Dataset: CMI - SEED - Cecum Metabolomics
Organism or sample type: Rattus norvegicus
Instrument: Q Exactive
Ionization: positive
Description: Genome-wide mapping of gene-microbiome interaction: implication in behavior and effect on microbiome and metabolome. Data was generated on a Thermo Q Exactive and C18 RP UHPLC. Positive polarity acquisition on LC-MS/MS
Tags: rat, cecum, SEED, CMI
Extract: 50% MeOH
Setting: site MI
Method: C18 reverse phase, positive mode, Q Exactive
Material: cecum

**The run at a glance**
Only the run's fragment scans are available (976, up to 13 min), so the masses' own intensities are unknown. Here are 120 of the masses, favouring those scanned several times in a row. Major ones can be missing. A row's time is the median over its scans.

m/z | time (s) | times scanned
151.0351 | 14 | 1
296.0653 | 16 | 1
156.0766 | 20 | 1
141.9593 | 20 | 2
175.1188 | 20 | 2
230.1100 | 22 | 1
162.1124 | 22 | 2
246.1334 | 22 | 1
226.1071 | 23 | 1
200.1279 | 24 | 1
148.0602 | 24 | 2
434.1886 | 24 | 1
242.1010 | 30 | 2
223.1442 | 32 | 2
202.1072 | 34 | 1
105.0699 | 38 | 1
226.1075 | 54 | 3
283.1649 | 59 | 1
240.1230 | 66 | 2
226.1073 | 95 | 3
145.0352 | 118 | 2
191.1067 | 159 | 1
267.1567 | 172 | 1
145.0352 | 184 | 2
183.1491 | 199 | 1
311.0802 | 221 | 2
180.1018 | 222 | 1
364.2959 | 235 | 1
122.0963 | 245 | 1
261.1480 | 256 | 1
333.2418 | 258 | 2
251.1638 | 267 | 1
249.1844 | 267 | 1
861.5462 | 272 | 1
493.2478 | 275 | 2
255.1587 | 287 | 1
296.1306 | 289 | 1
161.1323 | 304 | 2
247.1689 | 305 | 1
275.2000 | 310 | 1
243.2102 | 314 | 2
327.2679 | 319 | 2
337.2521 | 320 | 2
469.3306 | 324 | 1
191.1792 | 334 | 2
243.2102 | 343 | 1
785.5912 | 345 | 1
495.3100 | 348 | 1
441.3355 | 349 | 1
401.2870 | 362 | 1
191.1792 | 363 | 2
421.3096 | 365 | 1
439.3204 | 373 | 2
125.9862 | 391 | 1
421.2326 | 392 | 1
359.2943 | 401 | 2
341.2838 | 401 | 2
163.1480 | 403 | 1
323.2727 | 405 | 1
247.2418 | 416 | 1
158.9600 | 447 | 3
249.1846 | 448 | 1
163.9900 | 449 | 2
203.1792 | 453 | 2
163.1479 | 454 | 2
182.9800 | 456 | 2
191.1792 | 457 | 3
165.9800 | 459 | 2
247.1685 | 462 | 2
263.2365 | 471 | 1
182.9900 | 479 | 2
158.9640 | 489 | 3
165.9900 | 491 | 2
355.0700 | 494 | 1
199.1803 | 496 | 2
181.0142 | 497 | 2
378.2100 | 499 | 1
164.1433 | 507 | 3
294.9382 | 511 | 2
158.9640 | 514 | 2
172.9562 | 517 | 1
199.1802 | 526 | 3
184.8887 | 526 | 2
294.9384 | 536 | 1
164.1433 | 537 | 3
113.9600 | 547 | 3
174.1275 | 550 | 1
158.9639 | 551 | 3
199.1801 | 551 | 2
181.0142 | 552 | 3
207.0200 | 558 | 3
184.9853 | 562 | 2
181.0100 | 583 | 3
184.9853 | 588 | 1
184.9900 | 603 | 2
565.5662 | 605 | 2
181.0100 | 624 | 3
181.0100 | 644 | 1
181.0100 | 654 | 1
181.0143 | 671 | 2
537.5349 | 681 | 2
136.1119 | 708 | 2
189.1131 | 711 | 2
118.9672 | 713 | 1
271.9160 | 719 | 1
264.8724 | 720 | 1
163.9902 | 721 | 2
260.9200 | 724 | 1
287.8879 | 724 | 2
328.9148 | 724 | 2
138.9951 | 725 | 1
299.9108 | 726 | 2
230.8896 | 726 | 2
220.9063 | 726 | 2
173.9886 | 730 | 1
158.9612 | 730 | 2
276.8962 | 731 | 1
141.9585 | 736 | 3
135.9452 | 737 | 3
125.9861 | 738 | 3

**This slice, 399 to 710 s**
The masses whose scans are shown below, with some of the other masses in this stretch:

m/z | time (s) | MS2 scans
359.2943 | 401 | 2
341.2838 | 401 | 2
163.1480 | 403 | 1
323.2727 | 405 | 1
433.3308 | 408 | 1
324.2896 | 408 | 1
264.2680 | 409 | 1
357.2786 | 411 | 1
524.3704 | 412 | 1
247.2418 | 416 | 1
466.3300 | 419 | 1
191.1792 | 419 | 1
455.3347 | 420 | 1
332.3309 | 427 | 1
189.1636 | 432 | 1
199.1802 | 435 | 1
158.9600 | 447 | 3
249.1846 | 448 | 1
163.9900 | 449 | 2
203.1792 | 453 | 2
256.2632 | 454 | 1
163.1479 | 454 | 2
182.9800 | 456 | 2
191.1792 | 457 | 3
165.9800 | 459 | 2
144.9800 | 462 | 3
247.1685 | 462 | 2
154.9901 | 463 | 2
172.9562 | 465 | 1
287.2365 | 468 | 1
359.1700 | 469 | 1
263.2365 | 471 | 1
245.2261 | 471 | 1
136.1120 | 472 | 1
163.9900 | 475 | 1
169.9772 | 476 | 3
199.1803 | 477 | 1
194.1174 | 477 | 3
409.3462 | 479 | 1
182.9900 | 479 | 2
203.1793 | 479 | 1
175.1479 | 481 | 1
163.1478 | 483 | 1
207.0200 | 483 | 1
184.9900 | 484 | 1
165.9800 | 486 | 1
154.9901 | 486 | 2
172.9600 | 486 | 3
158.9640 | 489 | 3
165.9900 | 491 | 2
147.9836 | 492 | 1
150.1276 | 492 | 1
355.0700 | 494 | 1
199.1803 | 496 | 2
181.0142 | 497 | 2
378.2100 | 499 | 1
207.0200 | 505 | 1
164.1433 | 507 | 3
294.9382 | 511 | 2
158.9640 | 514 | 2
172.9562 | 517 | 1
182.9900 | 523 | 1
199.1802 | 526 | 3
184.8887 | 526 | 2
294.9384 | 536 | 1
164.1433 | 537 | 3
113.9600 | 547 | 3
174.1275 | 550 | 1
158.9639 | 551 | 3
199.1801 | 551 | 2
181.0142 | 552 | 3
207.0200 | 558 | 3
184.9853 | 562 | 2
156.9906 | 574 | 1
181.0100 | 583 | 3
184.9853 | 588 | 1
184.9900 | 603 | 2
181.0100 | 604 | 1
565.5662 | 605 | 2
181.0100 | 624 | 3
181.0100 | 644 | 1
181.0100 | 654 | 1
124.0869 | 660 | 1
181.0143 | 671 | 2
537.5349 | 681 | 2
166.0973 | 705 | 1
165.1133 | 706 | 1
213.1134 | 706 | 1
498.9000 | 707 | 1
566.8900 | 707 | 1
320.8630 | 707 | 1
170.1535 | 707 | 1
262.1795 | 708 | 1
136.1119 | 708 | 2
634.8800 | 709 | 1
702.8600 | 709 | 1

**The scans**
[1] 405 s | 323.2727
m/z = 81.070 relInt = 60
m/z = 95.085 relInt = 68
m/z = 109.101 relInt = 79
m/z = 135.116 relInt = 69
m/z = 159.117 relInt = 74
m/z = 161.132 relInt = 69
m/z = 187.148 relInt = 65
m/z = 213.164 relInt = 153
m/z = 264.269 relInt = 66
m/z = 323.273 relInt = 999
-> Ion formula C24H35+; adduct and structure open. Estimated probability 0.94.
Peak formulas, by exact mass:
81.070: C6H9+
95.085: C7H11+
109.101: C8H13+
135.116: C10H15+
159.117: C12H15+
161.132: C12H17+
187.148: C14H19+
213.164: C16H21+
323.273: C24H35+ precursor

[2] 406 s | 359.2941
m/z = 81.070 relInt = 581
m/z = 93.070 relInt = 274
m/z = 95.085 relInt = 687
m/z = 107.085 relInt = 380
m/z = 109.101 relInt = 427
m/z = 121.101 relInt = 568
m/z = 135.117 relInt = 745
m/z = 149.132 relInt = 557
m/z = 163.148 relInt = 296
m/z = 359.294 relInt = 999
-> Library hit: Lithocholic acid; C24H40O3; [M+H-H2O]+; CC(CCC(=O)O)C1CCC2C3CCC4CC(O)CCC4(C)C3CCC12C.
Peak formulas, by exact mass:
81.070: C6H9+
93.070: C7H9+
95.085: C7H11+
107.085: C8H11+
109.101: C8H13+
121.101: C9H13+
135.117: C10H15+
149.132: C11H17+
163.148: C12H19+
359.294: C24H39O2+ precursor

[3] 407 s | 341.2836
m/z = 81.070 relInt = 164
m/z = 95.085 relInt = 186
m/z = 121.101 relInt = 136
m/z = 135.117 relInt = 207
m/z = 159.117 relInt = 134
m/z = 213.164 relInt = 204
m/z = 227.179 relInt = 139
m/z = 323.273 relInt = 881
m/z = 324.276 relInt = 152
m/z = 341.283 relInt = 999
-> Ion formula C24H37O+; adduct and structure open. Estimated probability 1.00.
Candidates, with the chance of each:
4% CC(CCC=O)C1CCC2C3CCC4CC(O)CCC4(C)C3=CCC12C as [M+H-H2O]+
3% CC(=O)CCCC1CCC2C3CC=C4CC(O)CCC4(C)C3CCC12C as [M+H-H2O]+
3% Lithocholic acid, CC(CCC(=O)O)C1CCC2C3CCC4CC(O)CCC4(C)C3CCC12C as [M+H-2H2O]+
90% not listed
Peak formulas, by exact mass:
81.070: C6H9+
95.085: C7H11+
121.101: C9H13+
135.117: C10H15+
159.117: C12H15+
213.164: C16H21+
227.179: C17H23+
323.273: C24H35+ loss of H2O
341.283: C24H37O+ precursor

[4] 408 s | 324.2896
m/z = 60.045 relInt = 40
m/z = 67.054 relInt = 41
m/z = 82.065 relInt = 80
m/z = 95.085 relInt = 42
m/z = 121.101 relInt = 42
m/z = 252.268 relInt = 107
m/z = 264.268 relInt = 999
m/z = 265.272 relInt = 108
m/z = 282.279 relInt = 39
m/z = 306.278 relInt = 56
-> Cer 18:1;O2/2:0, C20H39NO3, [M+H-H2O]+ (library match).
Peak formulas, by exact mass:
60.045: C2H6NO+
67.054: C5H7+
95.085: C7H11+
121.101: C9H13+
252.268: C17H34N+ loss of C3H4O2
264.268: C18H34N+ loss of C2H4O2
282.279: C18H36NO+ loss of C2H2O
306.278: C20H36NO+ loss of H2O

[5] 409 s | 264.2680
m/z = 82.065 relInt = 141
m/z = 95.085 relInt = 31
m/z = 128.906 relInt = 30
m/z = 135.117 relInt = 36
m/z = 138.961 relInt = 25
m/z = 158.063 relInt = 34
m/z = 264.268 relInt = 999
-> Ion formula C18H34N+; adduct and structure open. Estimated probability 0.93.
Candidates for C18H33N [M+H]+, with the chance of each:
9% oleonitrile, CCCCCCCCC=CCCCCCCCC#N
3% 1-nonyl-2-pentylpyrrole, CCCCCCCCCn1cccc1CCCCC
88% not listed
Peak formulas, by exact mass:
82.065: C5H8N+
95.085: C7H11+
135.117: C10H15+
264.268: C18H34N+ precursor

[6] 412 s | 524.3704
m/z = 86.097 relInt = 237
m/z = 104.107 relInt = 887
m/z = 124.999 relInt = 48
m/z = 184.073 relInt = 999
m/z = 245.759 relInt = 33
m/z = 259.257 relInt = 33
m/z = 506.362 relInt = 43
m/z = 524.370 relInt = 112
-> Fragments are those of a lysophosphatidylcholine. Mass fits LPC 18:0, C26H54NO7P, as [M+H]+. The spectrum gives chain length, not branching or attachment site.
Peak formulas, by exact mass:
86.097: C5H12N+
104.107: C5H14NO+
124.999: C2H6O4P+
184.073: C5H15NO4P+
524.370: C26H55NO7P+ precursor

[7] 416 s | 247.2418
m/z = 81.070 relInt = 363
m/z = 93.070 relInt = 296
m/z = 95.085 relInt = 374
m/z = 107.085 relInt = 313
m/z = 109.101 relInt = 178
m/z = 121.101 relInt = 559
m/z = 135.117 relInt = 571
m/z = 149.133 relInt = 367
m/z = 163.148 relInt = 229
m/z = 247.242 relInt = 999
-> Ion formula C18H31+; adduct and structure open. Estimated probability 1.00.
Peak formulas, by exact mass:
81.070: C6H9+
93.070: C7H9+
95.085: C7H11+
107.085: C8H11+
109.101: C8H13+
121.101: C9H13+
135.117: C10H15+
149.133: C11H17+ loss of C7H14
163.148: C12H19+ loss of C6H12
247.242: C18H31+ precursor

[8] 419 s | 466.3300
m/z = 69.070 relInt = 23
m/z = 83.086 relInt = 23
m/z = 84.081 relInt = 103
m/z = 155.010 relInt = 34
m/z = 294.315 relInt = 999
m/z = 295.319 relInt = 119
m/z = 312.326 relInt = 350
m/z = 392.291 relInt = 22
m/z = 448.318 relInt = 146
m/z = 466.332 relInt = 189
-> Likely formula C23H48NO6P ([M+H]+, ion C23H49NO6P+). Estimated probability 0.97.
Candidates for C23H48NO6P [M+H]+, with the chance of each:
9% CCCCCCCCC=CCCCCCCCCNCCOP(=O)(O)OCC(O)CO (in silico)
91% not listed
Peak formulas, by exact mass:
84.081: C5H10N+
294.315: C20H40N+
312.326: C20H42NO+
448.318: C23H47NO5P+ loss of H2O
466.332: C23H49NO6P+ precursor

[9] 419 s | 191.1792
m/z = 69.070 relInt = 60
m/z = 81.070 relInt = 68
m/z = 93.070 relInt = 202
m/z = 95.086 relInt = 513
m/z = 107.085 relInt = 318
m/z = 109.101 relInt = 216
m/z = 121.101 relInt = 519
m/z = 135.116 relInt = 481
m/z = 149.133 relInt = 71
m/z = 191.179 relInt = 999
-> Ion formula C14H23+; adduct and structure open. Estimated probability 1.00.
Peak formulas, by exact mass:
69.070: C5H9+
81.070: C6H9+
93.070: C7H9+ loss of C7H14
95.086: C7H11+ loss of C7H12
107.085: C8H11+ loss of C6H12
109.101: C8H13+ loss of C6H10
121.101: C9H13+ loss of C5H10
135.116: C10H15+ loss of C4H8
149.133: C11H17+ loss of C3H6
191.179: C14H23+ precursor

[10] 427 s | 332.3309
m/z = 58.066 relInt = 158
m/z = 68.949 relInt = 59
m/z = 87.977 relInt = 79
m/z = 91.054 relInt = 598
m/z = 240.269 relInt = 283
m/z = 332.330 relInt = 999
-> Ion formula C23H42N+; adduct and structure open. Estimated probability 1.00.
Peak formulas, by exact mass:
58.066: C3H8N+
91.054: C7H7+
240.269: C16H34N+ loss of C7H8
332.330: C23H42N+ precursor

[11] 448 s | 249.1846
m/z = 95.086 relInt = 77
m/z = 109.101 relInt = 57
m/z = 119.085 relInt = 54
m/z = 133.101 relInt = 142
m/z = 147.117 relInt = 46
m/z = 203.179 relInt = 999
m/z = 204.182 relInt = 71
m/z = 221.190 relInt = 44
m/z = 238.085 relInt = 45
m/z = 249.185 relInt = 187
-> Likely formula C16H24O2 ([M+H]+, ion C16H25O2+). Estimated probability 0.93.
Candidates for C16H24O2 [M+H]+, with the chance of each:
6% CC1(C)CCCC2(C)C3CCOC(=O)C3=CCC12
4% CC1=CCC2C(C)(C)CCCC23C(=O)OCCC13
3% CC(C)C1CCC2(C)C(C)CC=C3C(=O)OC1C32
87% not listed
Peak formulas, by exact mass:
95.086: C7H11+
109.101: C8H13+
119.085: C9H11+
133.101: C10H13+
147.117: C11H15+
203.179: C15H23+ loss of CH2O2
221.190: C15H25O+ loss of CO
249.185: C16H25O2+ precursor

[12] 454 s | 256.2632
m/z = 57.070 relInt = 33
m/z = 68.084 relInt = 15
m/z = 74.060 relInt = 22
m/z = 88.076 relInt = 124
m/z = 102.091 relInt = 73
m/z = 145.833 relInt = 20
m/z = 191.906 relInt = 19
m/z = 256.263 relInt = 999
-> Likely formula C16H33NO ([M+H]+, ion C16H34NO+). Estimated probability 0.95.
Candidates for C16H33NO [M+H]+, with the chance of each:
43% Palmitamide, CCCCCCCCCCCCCCCC(N)=O
4% 4-Dodecylmorpholine, CCCCCCCCCCCCN1CCOCC1
53% not listed
Peak formulas, by exact mass:
57.070: C4H9+
74.060: C3H8NO+
88.076: C4H10NO+
102.091: C5H12NO+
256.263: C16H34NO+ precursor

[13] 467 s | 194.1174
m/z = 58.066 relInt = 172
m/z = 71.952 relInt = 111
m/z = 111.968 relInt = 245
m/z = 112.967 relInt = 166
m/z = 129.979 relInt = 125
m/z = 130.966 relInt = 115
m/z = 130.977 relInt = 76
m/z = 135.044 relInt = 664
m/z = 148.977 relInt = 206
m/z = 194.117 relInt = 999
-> Likely formula C11H16NO2 ([M]+, ion C11H16NO2+).

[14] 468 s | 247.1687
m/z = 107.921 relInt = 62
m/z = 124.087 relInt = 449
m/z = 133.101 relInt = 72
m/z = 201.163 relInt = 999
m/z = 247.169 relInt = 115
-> Likely formula C16H22O2 ([M+H]+, ion C16H23O2+). Estimated probability 0.89.
Candidates for C16H22O2 [M+H]+, with the chance of each:
23% 2-[4-[(1R,2R)-2-methylcyclohexyl]phenyl]propanoic acid, CC(C(=O)O)c1ccc(C2CCCCC2C)cc1
4% CC1(C(=O)O)CC2CC1C=C2C12CCC(CC1)C2
3% CC1CC2CC1C1C2C2CC1C1(CCOC1=O)C2
70% not listed
Peak formulas, by exact mass:
133.101: C10H13+
201.163: C15H21+ loss of CH2O2
247.169: C16H23O2+ precursor

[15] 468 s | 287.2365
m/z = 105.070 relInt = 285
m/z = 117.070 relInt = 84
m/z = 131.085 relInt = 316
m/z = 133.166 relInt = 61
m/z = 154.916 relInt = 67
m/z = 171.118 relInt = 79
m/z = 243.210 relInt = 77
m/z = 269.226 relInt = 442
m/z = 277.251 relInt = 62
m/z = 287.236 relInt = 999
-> Ion formula C20H31O+; adduct and structure open. Estimated probability 1.00.
Peak formulas, by exact mass:
105.070: C8H9+
117.070: C9H9+
131.085: C10H11+
243.210: C18H27+ loss of C2H4O
269.226: C20H29+ loss of H2O
287.236: C20H31O+ precursor

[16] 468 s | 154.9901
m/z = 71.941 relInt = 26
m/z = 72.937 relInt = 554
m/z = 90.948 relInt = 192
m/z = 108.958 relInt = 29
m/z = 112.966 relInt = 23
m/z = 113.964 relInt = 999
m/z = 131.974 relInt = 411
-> Reads as inorganic or metal-containing ion. Estimated probability 0.80.

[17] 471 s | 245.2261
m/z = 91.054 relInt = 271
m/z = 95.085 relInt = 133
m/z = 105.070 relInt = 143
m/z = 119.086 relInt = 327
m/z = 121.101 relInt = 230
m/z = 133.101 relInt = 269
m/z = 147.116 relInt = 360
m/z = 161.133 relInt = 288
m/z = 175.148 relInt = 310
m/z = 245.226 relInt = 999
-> Ion formula C18H29+; adduct and structure open. Estimated probability 1.00.
Peak formulas, by exact mass:
91.054: C7H7+
95.085: C7H11+
105.070: C8H9+
119.086: C9H11+
121.101: C9H13+
133.101: C10H13+
147.116: C11H15+ loss of C7H14
161.133: C12H17+ loss of C6H12
175.148: C13H19+ loss of C5H10
245.226: C18H29+ precursor

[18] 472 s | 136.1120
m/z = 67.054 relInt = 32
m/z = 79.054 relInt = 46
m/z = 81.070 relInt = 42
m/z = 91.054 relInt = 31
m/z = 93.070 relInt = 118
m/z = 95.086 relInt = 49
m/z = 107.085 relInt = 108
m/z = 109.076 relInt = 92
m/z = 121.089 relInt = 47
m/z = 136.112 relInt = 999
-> Ion formula C9H14N+; adduct and structure open. Estimated probability 1.00.
Peak formulas, by exact mass:
67.054: C5H7+ loss of C4H7N
79.054: C6H7+ loss of C3H7N
81.070: C6H9+ loss of C3H5N
91.054: C7H7+ loss of C2H7N
93.070: C7H9+ loss of C2H5N
95.086: C7H11+ loss of C2H3N
107.085: C8H11+ loss of CH3N
121.089: C8H11N+•
136.112: C9H14N+ precursor

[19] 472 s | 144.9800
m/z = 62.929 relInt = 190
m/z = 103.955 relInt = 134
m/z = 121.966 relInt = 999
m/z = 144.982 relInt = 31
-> Reads as inorganic or metal-containing ion. A better scan would help confirm this. Estimated probability 0.78.

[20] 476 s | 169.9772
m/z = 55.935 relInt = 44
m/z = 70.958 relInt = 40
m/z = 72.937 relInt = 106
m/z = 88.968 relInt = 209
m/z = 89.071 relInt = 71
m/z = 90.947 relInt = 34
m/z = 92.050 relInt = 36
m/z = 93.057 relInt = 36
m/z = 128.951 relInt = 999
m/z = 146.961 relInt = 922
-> Reads as inorganic or metal-containing ion. Estimated probability 0.80.

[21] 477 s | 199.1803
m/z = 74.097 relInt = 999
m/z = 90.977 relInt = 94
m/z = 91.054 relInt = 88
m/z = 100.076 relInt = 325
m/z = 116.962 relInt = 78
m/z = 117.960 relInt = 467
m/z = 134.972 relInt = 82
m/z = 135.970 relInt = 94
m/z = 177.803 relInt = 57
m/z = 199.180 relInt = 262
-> Likely formula C11H22N2O ([M+H]+, ion C11H23N2O+). Estimated probability 0.93. Likely class: Organic carbonic acids and derivatives.
Candidates for C11H22N2O [M+H]+, with the chance of each:
38% 3-cyclohexyl-1,1-diethylurea, CCN(CC)C(=O)NC1CCCCC1
62% not listed
Peak formulas, by exact mass:
74.097: C4H12N+
91.054: C7H7+
100.076: C5H10NO+ loss of C6H13N
199.180: C11H23N2O+ precursor

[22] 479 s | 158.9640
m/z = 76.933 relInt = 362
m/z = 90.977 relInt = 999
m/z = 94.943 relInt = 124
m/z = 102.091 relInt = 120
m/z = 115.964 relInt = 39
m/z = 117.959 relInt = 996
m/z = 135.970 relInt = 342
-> Reads as salt cluster ion. Estimated probability 0.80.

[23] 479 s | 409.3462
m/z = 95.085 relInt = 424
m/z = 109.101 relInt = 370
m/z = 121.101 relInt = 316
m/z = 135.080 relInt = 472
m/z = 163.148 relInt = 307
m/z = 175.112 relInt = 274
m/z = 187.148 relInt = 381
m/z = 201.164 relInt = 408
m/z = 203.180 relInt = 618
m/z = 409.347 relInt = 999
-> Ion formula C29H45O+; adduct and structure open. Estimated probability 0.95.
Peak formulas, by exact mass:
95.085: C7H11+
109.101: C8H13+
121.101: C9H13+
135.080: C9H11O+
163.148: C12H19+
175.112: C12H15O+
187.148: C14H19+
201.164: C15H21+
203.180: C15H23+
409.347: C29H45O+ precursor

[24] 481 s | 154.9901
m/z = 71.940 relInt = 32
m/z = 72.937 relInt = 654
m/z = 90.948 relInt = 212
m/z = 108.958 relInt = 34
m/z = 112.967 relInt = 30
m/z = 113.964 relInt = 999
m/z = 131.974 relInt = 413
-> Reads as inorganic or metal-containing ion. Estimated probability 0.80.

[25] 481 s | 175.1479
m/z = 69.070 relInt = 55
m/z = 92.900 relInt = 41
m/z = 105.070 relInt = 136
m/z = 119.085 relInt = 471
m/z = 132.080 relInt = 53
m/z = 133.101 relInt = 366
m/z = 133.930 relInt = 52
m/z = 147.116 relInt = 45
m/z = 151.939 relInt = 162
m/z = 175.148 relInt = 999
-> Ion formula C13H19+; adduct and structure open. Estimated probability 1.00.
Peak formulas, by exact mass:
69.070: C5H9+
105.070: C8H9+ loss of C5H10
119.085: C9H11+ loss of C4H8
133.101: C10H13+ loss of C3H6
147.116: C11H15+ loss of C2H4
175.148: C13H19+ precursor

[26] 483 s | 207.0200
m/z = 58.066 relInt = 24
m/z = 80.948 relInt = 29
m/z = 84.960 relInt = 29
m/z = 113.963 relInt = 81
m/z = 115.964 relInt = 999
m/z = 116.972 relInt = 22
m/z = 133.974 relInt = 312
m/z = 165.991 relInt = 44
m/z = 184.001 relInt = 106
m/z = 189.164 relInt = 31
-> Reads as inorganic or metal-containing ion. A better scan would help confirm this. Estimated probability 0.78.

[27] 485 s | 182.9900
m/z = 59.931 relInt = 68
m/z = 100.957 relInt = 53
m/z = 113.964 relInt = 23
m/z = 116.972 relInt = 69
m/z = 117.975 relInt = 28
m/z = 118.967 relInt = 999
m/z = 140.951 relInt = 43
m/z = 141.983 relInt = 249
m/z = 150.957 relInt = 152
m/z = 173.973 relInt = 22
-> Reads as inorganic or metal-containing ion. Estimated probability 0.80.

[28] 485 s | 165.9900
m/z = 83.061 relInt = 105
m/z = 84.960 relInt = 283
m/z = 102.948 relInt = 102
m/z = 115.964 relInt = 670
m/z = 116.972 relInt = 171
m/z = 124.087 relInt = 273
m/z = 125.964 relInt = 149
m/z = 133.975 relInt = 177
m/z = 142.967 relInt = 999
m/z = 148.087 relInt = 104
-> Reads as inorganic or metal-containing ion. Estimated probability 0.80.

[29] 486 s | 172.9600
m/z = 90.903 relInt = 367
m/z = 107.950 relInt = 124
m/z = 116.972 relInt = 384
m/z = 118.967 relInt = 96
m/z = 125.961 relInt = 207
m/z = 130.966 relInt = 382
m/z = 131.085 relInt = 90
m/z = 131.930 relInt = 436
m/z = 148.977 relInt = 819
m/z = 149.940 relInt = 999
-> Reads as inorganic or metal-containing ion. Estimated probability 0.80.

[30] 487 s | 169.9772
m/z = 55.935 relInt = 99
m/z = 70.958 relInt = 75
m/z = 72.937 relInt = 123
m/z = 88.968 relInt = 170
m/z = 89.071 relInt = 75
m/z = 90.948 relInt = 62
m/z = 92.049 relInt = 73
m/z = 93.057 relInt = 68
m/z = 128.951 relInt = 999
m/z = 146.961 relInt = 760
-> Reads as inorganic or metal-containing ion. Estimated probability 0.80.

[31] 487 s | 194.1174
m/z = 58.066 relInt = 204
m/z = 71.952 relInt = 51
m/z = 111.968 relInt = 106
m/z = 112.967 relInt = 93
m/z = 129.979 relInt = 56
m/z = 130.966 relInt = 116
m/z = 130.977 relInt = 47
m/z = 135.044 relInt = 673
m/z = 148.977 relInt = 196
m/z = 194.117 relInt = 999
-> Likely formula C11H16NO2 ([M]+, ion C11H16NO2+). Estimated probability 0.75.
Candidates for C11H16NO2 [M]+, with the chance of each:
53% (4-carboxyphenyl)methyl-trimethylazanium, C[N+](C)(C)Cc1ccc(C(=O)O)cc1
47% not listed
Peak formulas, by exact mass:
58.066: C3H8N+
135.044: C8H7O2+ loss of C3H9N
194.117: C11H16NO2+ precursor

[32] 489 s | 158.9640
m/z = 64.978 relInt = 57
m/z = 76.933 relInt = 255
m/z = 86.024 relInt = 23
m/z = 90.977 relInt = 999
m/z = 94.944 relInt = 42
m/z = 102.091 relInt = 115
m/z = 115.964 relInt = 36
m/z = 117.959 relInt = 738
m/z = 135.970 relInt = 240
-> Reads as salt cluster ion. Estimated probability 0.80.

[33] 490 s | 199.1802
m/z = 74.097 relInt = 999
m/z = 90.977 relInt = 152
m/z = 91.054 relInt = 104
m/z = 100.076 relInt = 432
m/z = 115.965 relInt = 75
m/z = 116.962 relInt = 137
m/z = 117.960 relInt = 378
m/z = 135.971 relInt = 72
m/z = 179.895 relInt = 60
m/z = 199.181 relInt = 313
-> Likely formula C11H22N2O ([M+H]+, ion C11H23N2O+). Estimated probability 0.75.
Candidates for C11H22N2O [M+H]+, with the chance of each:
49% 3-cyclohexyl-1,1-diethylurea, CCN(CC)C(=O)NC1CCCCC1
51% not listed
Peak formulas, by exact mass:
74.097: C4H12N+
91.054: C7H7+
100.076: C5H10NO+ loss of C6H13N
199.181: C11H23N2O+ precursor

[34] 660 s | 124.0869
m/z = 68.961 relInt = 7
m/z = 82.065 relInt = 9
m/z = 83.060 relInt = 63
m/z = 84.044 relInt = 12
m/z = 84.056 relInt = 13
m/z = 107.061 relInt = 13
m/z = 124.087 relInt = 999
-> Ion formula C6H10N3+; adduct and structure open. Estimated probability 1.00.
Peak formulas, by exact mass:
82.065: C5H8N+ loss of CH2N2
83.060: C4H7N2+ loss of C2H3N
84.056: C3H6N3+ loss of C3H4
107.061: C6H7N2+ loss of NH3
124.087: C6H10N3+ precursor

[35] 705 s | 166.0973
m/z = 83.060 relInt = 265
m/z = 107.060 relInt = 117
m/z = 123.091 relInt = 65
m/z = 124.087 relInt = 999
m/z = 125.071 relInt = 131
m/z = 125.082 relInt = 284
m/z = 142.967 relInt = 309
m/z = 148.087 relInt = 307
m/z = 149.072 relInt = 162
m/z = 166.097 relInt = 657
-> Likely formula C8H11N3O ([M+H]+, ion C8H12N3O+). Estimated probability 0.98.
Peak formulas, by exact mass:
83.060: C4H7N2+ loss of C4H5NO
107.060: C6H7N2+ loss of C2H5NO
123.091: C7H11N2+ loss of HNCO
124.087: C6H10N3+ loss of C2H2O
125.071: C6H9N2O+ loss of C2H3N
148.087: C8H10N3+ loss of H2O
149.072: C8H9N2O+ loss of NH3
166.097: C8H12N3O+ precursor

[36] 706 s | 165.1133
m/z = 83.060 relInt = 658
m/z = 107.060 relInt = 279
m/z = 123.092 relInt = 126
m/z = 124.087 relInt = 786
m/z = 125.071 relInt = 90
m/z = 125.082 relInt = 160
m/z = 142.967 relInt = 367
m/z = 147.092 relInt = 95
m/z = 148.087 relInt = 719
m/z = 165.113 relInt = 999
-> Ion formula C8H13N4+; adduct and structure open. Estimated probability 1.00.
Peak formulas, by exact mass:
83.060: C4H7N2+ loss of C4H6N2
107.060: C6H7N2+ loss of C2H6N2
123.092: C7H11N2+ loss of CH2N2
124.087: C6H10N3+ loss of C2H3N
125.082: C5H9N4+ loss of C3H4
148.087: C8H10N3+ loss of NH3
165.113: C8H13N4+ precursor

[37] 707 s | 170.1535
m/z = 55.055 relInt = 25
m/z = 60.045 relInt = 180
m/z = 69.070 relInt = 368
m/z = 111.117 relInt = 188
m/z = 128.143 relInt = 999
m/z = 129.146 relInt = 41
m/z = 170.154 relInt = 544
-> Ion formula C10H20NO+; adduct and structure open. Estimated probability 1.00.
Peak formulas, by exact mass:
60.045: C2H6NO+
69.070: C5H9+
111.117: C8H15+ loss of C2H5NO
128.143: C8H18N+ loss of C2H2O
170.154: C10H20NO+ precursor

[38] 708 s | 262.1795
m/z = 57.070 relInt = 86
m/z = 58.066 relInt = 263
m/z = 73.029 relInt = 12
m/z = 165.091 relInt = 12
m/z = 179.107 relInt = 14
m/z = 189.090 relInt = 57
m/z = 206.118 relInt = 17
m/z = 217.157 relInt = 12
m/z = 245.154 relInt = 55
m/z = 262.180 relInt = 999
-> Ion formula C16H24NO2+; adduct and structure open. Estimated probability 1.00.
Peak formulas, by exact mass:
57.070: C4H9+
58.066: C3H8N+
73.029: C3H5O2+
165.091: C10H13O2+ loss of C6H11N
179.107: C11H15O2+ loss of C5H9N
189.090: C12H13O2+ loss of C4H11N
206.118: C12H16NO2+ loss of C4H8
245.154: C16H21O2+ loss of NH3
262.180: C16H24NO2+ precursor

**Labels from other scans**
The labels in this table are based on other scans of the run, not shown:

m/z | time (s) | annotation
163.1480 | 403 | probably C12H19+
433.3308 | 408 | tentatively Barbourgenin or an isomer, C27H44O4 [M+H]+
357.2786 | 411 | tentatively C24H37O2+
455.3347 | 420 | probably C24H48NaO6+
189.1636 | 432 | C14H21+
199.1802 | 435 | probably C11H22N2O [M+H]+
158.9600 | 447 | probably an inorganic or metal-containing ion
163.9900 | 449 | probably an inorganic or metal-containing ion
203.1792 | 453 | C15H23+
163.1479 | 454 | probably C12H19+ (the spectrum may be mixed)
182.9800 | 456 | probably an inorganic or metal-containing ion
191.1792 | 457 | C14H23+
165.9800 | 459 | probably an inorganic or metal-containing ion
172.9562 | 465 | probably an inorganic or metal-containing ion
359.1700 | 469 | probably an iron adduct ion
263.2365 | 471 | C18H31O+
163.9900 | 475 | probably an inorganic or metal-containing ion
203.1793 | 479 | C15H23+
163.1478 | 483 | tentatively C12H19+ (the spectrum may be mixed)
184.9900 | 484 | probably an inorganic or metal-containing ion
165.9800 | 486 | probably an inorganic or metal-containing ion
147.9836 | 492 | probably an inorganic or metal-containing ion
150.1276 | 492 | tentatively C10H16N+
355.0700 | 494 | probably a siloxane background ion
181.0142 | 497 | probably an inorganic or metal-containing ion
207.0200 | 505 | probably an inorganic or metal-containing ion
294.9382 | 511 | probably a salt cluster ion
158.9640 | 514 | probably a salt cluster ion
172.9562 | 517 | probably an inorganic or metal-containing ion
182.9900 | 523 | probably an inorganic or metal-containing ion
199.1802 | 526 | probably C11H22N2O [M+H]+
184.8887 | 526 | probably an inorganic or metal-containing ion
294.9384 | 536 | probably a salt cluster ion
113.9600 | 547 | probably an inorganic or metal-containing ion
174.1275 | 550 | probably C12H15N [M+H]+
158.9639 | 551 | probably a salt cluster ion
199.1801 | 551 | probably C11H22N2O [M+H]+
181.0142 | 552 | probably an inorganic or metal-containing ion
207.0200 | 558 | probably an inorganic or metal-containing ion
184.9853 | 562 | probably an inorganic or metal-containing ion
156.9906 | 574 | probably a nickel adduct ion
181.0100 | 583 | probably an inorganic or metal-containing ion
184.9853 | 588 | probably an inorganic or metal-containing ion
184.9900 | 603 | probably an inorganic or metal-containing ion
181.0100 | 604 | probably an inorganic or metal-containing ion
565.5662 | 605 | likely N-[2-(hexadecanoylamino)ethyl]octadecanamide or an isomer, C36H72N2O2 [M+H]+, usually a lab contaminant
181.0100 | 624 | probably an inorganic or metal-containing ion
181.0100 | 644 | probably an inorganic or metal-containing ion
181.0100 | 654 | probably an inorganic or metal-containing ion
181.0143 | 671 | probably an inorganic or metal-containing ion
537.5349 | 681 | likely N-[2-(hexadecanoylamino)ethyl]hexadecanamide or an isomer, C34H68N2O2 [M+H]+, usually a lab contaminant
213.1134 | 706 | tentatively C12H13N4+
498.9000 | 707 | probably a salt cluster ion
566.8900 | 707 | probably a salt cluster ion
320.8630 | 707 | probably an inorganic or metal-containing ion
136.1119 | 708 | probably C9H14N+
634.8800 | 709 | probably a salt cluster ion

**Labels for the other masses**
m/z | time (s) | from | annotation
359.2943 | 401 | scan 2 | putatively Lithocholic acid, C24H40O3 [M+H-H2O]+
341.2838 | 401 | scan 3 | C24H37O+
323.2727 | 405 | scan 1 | C24H35+
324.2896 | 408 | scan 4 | putatively Cer 18:1;O2/2:0, C20H39NO3 [M+H-H2O]+
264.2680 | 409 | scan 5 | C18H34N+
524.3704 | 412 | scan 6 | LPC 18:0, C26H54NO7P [M+H]+
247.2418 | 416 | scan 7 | C18H31+
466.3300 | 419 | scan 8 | probably C23H48NO6P [M+H]+
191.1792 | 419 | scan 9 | C14H23+
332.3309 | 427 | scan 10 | C23H42N+
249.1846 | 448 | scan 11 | probably C16H24O2 [M+H]+
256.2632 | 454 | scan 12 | probably C16H33NO [M+H]+
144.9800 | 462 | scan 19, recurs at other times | probably an inorganic or metal-containing ion (perhaps background, or a peak's tail)
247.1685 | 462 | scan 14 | probably C16H22O2 [M+H]+
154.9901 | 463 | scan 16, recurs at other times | probably an inorganic or metal-containing ion (perhaps background, or a peak's tail)
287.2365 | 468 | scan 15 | C20H31O+
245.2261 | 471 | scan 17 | C18H29+
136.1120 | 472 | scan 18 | C9H14N+
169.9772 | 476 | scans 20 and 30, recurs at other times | probably an inorganic or metal-containing ion (perhaps background, or a peak's tail)
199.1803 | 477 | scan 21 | probably C11H22N2O [M+H]+
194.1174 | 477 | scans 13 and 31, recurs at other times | probably C11H16NO2 [M]+ (perhaps background, or a peak's tail)
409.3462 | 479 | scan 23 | C29H45O+
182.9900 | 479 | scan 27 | probably an inorganic or metal-containing ion
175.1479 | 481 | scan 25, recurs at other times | C13H19+ (perhaps background, or a peak's tail)
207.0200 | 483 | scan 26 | probably an inorganic or metal-containing ion
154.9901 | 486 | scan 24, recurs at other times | probably an inorganic or metal-containing ion (perhaps background, or a peak's tail)
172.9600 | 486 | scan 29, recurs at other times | probably an inorganic or metal-containing ion (perhaps background, or a peak's tail)
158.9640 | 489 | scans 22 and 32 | probably a salt cluster ion
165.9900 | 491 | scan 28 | probably an inorganic or metal-containing ion
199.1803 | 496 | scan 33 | probably C11H22N2O [M+H]+
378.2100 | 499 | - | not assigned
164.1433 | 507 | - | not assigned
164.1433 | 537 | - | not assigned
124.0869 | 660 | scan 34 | C6H10N3+
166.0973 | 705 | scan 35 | probably C8H11N3O [M+H]+
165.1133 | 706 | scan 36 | C8H13N4+
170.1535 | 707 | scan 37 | C10H20NO+
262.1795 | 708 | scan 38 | C16H24NO2+
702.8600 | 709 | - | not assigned